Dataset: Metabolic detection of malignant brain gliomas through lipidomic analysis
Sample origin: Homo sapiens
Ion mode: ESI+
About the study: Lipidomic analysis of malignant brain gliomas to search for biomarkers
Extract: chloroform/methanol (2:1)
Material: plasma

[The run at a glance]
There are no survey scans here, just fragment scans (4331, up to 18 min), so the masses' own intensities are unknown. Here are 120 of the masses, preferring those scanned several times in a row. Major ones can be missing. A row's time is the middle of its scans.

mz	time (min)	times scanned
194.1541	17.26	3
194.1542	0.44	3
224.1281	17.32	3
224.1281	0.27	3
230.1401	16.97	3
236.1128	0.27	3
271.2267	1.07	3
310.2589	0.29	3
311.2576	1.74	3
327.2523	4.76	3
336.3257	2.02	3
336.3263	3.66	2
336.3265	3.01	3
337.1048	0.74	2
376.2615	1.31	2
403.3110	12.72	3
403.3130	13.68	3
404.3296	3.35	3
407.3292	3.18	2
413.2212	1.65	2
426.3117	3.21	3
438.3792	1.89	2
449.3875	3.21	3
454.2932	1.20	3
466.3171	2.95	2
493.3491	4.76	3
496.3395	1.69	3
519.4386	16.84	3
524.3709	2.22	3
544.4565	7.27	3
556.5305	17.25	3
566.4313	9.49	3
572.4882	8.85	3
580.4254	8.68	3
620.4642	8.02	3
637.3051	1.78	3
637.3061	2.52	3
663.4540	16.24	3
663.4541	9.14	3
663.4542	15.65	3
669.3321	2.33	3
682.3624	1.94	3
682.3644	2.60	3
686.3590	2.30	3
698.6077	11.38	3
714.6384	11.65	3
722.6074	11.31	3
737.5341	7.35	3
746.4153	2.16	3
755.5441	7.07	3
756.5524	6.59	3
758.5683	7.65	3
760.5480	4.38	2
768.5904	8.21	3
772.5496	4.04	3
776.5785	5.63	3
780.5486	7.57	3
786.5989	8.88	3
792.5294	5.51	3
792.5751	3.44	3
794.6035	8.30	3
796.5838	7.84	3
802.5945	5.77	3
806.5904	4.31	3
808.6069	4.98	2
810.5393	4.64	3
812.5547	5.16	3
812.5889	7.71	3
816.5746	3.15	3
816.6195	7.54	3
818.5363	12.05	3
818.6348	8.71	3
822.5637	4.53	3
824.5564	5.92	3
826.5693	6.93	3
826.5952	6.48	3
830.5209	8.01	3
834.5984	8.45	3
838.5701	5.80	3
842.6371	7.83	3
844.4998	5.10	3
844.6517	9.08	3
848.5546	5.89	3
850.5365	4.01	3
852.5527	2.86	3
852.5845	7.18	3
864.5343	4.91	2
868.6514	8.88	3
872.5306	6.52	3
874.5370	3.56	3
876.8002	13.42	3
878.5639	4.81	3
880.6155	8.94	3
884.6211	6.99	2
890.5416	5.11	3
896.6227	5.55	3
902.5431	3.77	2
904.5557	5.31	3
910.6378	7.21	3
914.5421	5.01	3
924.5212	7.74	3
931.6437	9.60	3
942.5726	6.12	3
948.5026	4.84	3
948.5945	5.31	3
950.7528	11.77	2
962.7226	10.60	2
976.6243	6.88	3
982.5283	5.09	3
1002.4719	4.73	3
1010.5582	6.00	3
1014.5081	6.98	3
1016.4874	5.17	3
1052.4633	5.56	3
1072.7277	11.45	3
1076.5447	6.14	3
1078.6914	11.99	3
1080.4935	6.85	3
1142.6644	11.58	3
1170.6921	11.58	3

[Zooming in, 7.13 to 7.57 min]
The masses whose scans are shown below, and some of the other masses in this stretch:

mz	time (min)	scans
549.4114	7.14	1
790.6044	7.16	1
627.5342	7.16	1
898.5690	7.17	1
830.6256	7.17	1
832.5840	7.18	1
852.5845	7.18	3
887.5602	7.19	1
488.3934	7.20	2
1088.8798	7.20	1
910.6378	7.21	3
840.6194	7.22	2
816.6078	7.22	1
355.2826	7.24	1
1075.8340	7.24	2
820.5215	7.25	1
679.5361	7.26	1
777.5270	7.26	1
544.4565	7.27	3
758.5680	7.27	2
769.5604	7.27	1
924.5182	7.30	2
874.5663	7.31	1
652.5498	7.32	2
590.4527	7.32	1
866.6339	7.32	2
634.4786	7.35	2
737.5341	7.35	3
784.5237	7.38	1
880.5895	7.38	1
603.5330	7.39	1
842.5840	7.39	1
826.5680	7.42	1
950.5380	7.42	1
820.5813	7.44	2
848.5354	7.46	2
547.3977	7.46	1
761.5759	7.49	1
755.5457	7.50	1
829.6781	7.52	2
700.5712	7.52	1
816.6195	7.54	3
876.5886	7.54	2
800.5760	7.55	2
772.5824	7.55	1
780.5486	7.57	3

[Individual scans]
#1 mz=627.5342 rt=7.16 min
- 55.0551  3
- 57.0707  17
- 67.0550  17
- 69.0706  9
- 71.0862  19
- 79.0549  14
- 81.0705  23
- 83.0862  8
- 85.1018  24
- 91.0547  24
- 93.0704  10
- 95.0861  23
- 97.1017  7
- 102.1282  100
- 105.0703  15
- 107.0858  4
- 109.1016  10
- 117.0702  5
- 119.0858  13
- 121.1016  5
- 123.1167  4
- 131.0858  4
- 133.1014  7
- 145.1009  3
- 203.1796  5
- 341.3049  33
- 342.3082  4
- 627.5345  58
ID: Best ion formula, uncertain: C41H71O4+. The call may need more than this one scan. (p = 0.61).
Fragment ions:
- m/z 627.5345 precursor
- m/z 341.3049 C21H41O3+
- m/z 203.1796 C15H23+
- m/z 133.1014 C10H13+
- m/z 131.0858 C10H11+
- m/z 121.1016 C9H13+
- m/z 119.0858 C9H11+
- m/z 117.0702 C9H9+
- m/z 109.1016 C8H13+
- m/z 107.0858 C8H11+
- m/z 105.0703 C8H9+
- m/z 97.1017 C7H13+
- m/z 95.0861 C7H11+
- m/z 93.0704 C7H9+
- m/z 91.0547 C7H7+
- m/z 85.1018 C6H13+
- m/z 83.0862 C6H11+
- m/z 81.0705 C6H9+
- m/z 79.0549 C6H7+
- m/z 71.0862 C5H11+
- m/z 69.0706 C5H9+
- m/z 67.0550 C5H7+
- m/z 57.0707 C4H9+

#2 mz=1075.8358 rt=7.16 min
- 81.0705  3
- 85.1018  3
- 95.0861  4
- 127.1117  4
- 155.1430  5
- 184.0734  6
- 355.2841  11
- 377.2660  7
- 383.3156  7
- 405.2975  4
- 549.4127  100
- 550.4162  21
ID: Composition C62H116NaO12+; not identified further. Much of the strong signal is not assigned to this ion.

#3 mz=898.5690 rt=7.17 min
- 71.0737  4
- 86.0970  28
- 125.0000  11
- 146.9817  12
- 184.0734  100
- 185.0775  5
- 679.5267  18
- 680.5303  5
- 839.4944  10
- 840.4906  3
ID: Mass differences fit C3H9N to 839.4944. Fragments with one fitting formula: 86.0970 C5H12N+.

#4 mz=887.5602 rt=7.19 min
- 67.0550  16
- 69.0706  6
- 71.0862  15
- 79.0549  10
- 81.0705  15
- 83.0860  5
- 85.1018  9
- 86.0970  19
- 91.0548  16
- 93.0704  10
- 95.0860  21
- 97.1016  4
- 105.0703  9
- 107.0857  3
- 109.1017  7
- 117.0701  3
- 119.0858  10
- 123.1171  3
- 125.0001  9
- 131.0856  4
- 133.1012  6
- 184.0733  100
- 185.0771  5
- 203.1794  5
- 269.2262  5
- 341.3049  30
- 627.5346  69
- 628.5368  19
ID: Fragments with one fitting formula: 133.1012 C10H13+, 119.0858 C9H11+, 109.1017 C8H13+, 105.0703 C8H9+, 95.0860 C7H11+, 93.0704 C7H9+, 91.0548 C7H7+, 86.0970 C5H12N+, 85.1018 C6H13+, 83.0860 C6H11+, 81.0705 C6H9+, 79.0549 C6H7+, 71.0862 C5H11+, 69.0706 C5H9+, 67.0550 C5H7+. Commonly read as 91.0548 (benzyl or tropylium), though other structures fit.

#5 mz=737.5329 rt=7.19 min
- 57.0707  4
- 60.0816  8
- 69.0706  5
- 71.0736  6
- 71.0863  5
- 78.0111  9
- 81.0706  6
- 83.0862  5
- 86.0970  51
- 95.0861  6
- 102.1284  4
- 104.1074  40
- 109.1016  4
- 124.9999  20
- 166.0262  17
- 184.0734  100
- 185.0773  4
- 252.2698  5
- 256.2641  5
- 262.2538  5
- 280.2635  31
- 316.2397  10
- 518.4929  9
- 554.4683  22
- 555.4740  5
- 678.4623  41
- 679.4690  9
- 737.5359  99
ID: Mass differences fit C3H9N to 678.4623. Fragments with one fitting formula: 104.1074 C5H14NO+, 95.0861 C7H11+, 86.0970 C5H12N+, 81.0706 C6H9+, 60.0816 C3H10N+. Commonly read as 104.1074 (choline), though other structures fit.

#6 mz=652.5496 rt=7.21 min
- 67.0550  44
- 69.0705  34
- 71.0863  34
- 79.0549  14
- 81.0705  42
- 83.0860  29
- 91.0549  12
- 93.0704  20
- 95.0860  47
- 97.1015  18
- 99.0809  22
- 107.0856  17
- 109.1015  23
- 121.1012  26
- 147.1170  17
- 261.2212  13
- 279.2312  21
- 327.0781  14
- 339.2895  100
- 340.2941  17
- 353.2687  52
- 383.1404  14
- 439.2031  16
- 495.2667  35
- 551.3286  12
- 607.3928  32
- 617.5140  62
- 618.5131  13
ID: Best ion formula, uncertain: C39H74NO6+.
Fragment ions:
- m/z 618.5131 C38H68NO5+
- m/z 617.5140 C39H69O5+ loss of H2O + NH3
- m/z 353.2687 C21H37O4+
- m/z 339.2895 C21H39O3+
- m/z 279.2312 C18H31O2+
- m/z 261.2212 C18H29O+
- m/z 147.1170 C11H15+
- m/z 121.1012 C9H13+
- m/z 109.1015 C8H13+
- m/z 107.0856 C8H11+
- m/z 99.0809 C6H11O+
- m/z 97.1015 C7H13+
- m/z 95.0860 C7H11+
- m/z 93.0704 C7H9+
- m/z 91.0549 C7H7+
- m/z 83.0860 C6H11+
- m/z 81.0705 C6H9+
- m/z 79.0549 C6H7+
- m/z 71.0863 C5H11+
- m/z 69.0705 C5H9+
- m/z 67.0550 C5H7+

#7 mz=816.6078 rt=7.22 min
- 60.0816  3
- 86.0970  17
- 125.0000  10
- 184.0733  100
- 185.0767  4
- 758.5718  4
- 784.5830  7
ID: Best ion formula, uncertain: C45H87NO9P+.
Fragment ions:
- m/z 784.5830 C44H83NO8P+ loss of CH4O
- m/z 125.0000 C2H6O4P+
- m/z 86.0970 C5H12N+

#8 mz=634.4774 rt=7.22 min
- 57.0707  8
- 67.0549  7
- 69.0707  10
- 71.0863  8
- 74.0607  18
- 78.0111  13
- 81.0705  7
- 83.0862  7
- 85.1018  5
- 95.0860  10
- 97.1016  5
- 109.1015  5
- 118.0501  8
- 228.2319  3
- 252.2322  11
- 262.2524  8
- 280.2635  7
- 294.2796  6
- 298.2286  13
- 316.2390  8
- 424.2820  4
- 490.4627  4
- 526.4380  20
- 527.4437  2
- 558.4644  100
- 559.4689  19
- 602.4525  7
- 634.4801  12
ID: Fragments with one fitting formula: 118.0501 C4H8NO3+, 109.1015 C8H13+, 95.0860 C7H11+, 85.1018 C6H13+, 83.0862 C6H11+, 81.0705 C6H9+, 74.0607 C3H8NO+, 71.0863 C5H11+, 69.0707 C5H9+, 67.0549 C5H7+, 57.0707 C4H9+. Candidate ion formulas, none certain: C36H64N3O6+ 0.49.

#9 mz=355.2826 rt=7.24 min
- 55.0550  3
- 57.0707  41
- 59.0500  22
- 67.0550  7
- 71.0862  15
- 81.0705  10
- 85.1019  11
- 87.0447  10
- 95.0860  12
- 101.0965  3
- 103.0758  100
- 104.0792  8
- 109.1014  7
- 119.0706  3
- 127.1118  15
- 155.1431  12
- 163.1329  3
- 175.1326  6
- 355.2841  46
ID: Composition C21H39O4+; not identified further. A better scan would help confirm this. (p = 0.96).
Fragment ions:
- m/z 355.2841 precursor
- m/z 175.1326 C9H19O3+ loss of C12H20O
- m/z 155.1431 C10H19O+
- m/z 127.1118 C8H15O+
- m/z 109.1014 C8H13+
- m/z 103.0758 C5H11O2+
- m/z 95.0860 C7H11+
- m/z 87.0447 C4H7O2+
- m/z 85.1019 C6H13+
- m/z 81.0705 C6H9+
- m/z 71.0862 C5H11+
- m/z 67.0550 C5H7+
- m/z 59.0500 C3H7O+
- m/z 57.0707 C4H9+

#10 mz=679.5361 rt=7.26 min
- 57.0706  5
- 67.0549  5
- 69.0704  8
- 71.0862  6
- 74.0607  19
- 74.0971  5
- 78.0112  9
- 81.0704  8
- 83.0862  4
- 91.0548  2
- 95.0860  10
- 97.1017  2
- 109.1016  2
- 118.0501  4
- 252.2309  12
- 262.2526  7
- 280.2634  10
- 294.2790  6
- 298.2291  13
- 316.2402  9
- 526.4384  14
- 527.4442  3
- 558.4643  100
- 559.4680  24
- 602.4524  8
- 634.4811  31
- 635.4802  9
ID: Mass differences fit C2H7N to 634.4811. Fragments with one fitting formula: 95.0860 C7H11+, 81.0704 C6H9+, 74.0607 C3H8NO+, 71.0862 C5H11+, 69.0704 C5H9+, 57.0706 C4H9+. Candidate ion formulas, none certain: C36H76N2O7P+ 0.20.

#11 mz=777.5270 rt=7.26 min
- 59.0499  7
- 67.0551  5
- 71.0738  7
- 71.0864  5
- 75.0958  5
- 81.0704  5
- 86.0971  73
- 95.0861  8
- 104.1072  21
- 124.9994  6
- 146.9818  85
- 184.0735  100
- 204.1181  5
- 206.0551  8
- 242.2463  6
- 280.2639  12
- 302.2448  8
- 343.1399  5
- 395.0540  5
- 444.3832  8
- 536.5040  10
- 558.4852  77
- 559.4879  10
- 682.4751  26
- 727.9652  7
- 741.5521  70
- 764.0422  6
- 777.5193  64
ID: Mass differences fit HCl to 741.5521. Fragments with one fitting formula: 104.1072 C5H14NO+, 95.0861 C7H11+, 86.0971 C5H12N+, 81.0704 C6H9+, 59.0499 C3H7O+. Commonly read as 104.1072 (choline), though other structures fit.

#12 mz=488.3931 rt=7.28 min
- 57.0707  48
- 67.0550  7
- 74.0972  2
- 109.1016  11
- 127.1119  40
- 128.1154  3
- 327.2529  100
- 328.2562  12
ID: Best ion formula, uncertain: C27H54NO6+.
Fragment ions:
- m/z 327.2529 C19H35O4+ loss of C8H19NO2
- m/z 127.1119 C8H15O+
- m/z 109.1016 C8H13+
- m/z 67.0550 C5H7+
- m/z 57.0707 C4H9+

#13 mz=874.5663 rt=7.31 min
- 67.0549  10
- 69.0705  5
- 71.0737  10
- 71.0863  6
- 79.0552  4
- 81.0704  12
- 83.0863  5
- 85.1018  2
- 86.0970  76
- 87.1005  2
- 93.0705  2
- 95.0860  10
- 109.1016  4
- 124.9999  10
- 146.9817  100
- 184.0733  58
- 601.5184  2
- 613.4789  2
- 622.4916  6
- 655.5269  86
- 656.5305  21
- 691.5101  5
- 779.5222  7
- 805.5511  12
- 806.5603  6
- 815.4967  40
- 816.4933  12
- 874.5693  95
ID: Mass differences fit C3H9N to 815.4967. Fragments with one fitting formula: 95.0860 C7H11+, 86.0970 C5H12N+, 81.0704 C6H9+, 71.0863 C5H11+, 67.0549 C5H7+.

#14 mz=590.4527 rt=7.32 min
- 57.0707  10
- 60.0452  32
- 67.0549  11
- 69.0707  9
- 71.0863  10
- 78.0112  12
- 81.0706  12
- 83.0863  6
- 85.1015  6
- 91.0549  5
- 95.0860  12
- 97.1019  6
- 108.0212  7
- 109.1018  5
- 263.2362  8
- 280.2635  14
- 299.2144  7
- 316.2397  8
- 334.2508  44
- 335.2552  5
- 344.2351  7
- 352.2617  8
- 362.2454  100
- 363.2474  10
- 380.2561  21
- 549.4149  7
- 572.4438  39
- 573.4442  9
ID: Mass differences fit H2O to 572.4438. Candidate ion formulas, none certain: C32H65NO6P+ 0.71; C34H60N3O5+ 0.28. If right, neutral C32H64NO6P, [M+H]+. Under C32H65NO6P+: fragment formulas: 572.4438 C32H63NO5P+, 380.2561 C18H39NO5P+, 362.2454 C18H37NO4P+, 352.2617 C17H39NO4P+, 344.2351 C18H35NO3P+, 334.2508 C17H37NO3P+, 280.2635 C18H34NO+, 263.2362 C18H31O+, 109.1018 C8H13+, 97.1019 C7H13+, 95.0860 C7H11+, 91.0549 C7H7+, 85.1015 C6H13+, 83.0863 C6H11+, 81.0706 C6H9+, 71.0863 C5H11+, 69.0707 C5H9+, 67.0549 C5H7+, 60.0452 C2H6NO+, 57.0707 C4H9+.

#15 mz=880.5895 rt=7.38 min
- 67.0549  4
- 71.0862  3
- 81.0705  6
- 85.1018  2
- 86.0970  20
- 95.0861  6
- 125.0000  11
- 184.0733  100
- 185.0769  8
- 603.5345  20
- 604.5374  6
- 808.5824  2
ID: Composition C45H87NO13P+; not identified further. A better scan would help confirm this. (p = 0.94).
Fragment ions:
- m/z 603.5345 C39H71O4+
- m/z 125.0000 C2H6O4P+
- m/z 95.0861 C7H11+
- m/z 81.0705 C6H9+
- m/z 67.0549 C5H7+

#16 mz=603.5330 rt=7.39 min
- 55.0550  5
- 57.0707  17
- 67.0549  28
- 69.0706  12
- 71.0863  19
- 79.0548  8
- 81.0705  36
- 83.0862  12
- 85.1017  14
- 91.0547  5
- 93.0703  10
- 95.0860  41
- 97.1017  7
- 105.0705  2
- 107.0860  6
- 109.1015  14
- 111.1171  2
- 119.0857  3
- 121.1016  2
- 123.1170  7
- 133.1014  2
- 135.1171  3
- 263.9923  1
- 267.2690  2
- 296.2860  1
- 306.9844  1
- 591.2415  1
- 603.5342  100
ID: Best ion formula, uncertain: C39H71O4+.
Fragment ions:
- m/z 603.5342 precursor
- m/z 135.1171 C10H15+
- m/z 133.1014 C10H13+
- m/z 123.1170 C9H15+
- m/z 121.1016 C9H13+
- m/z 119.0857 C9H11+
- m/z 111.1171 C8H15+
- m/z 109.1015 C8H13+
- m/z 107.0860 C8H11+
- m/z 97.1017 C7H13+
- m/z 95.0860 C7H11+
- m/z 93.0703 C7H9+
- m/z 91.0547 C7H7+
- m/z 85.1017 C6H13+
- m/z 83.0862 C6H11+
- m/z 81.0705 C6H9+
- m/z 79.0548 C6H7+
- m/z 71.0863 C5H11+
- m/z 69.0706 C5H9+
- m/z 67.0549 C5H7+
- m/z 57.0707 C4H9+
- m/z 55.0550 C4H7+

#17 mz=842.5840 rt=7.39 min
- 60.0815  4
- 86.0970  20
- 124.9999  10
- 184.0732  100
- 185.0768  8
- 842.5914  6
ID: A weak lead: PC 38:4;O2, C46H84NO10P, [M+H]+. (p = 0.69).
Fragment ions:
- m/z 842.5914 precursor
- m/z 124.9999 C2H6O4P+
- m/z 86.0970 C5H12N+
- m/z 60.0815 C3H10N+

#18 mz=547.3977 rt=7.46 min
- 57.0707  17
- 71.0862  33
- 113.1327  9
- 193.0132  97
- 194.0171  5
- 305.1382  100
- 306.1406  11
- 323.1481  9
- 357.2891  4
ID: C33H55O6+; most likely C33H54O6 as [M+H]+. No structure assigned. (p = 0.99). Class: Benzene and substituted derivatives.
Fragment ions:
- m/z 323.1481 C17H23O6+
- m/z 305.1382 C17H21O5+
- m/z 193.0132 C9H5O5+
- m/z 113.1327 C8H17+
- m/z 71.0862 C5H11+
- m/z 57.0707 C4H9+

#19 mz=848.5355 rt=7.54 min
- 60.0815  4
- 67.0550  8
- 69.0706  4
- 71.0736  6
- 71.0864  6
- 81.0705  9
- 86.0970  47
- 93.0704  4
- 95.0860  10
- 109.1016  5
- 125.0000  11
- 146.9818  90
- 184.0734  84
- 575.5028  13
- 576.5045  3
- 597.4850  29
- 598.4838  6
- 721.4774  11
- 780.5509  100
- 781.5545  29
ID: Fragments with one fitting formula: 109.1016 C8H13+, 95.0860 C7H11+, 86.0970 C5H12N+, 81.0705 C6H9+, 71.0864 C5H11+, 67.0550 C5H7+.

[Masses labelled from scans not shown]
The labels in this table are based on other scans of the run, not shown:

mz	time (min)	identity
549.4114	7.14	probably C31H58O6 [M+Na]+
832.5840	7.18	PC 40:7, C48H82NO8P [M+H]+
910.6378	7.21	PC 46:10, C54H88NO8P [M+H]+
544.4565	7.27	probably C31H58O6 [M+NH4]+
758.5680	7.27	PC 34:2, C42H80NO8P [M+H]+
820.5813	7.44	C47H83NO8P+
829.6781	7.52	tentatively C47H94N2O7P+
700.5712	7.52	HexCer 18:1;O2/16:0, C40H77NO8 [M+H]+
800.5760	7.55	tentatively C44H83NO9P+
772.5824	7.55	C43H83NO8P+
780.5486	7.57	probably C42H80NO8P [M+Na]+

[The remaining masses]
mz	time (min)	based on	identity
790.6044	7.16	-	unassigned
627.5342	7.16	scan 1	tentatively C41H71O4+
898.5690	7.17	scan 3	unassigned
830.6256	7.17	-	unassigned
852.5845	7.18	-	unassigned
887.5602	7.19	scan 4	unassigned
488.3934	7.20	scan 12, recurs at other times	tentatively C27H54NO6+ (perhaps background, or a peak's tail)
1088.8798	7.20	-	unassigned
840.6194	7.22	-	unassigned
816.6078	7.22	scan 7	tentatively C45H87NO9P+
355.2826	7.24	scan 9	probably C21H39O4+
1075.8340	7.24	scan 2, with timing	probably [2M+Na]+ of the molecule that gives 544.4565 (C31H58O6)
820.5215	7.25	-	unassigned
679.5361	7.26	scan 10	unassigned
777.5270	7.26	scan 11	unassigned
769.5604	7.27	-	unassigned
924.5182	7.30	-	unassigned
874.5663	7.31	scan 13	unassigned
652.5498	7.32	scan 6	tentatively C39H74NO6+
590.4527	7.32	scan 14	unassigned
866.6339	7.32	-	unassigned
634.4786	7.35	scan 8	unassigned
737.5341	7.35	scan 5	unassigned
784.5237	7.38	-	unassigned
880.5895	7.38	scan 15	probably C45H87NO13P+
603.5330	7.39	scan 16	tentatively C39H71O4+
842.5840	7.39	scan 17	tentatively PC 38:4;O2, C46H84NO10P [M+H]+
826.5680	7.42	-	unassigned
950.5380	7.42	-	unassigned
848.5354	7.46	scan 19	unassigned
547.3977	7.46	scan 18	probably C33H54O6 [M+H]+
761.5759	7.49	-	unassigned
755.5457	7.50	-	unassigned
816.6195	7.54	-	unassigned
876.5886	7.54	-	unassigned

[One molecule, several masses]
- At 7.27 min, 2 masses probably come from one molecule, C31H58O6: 544.4565 [M+NH4]+ and 1075.8340 [2M+Na]+.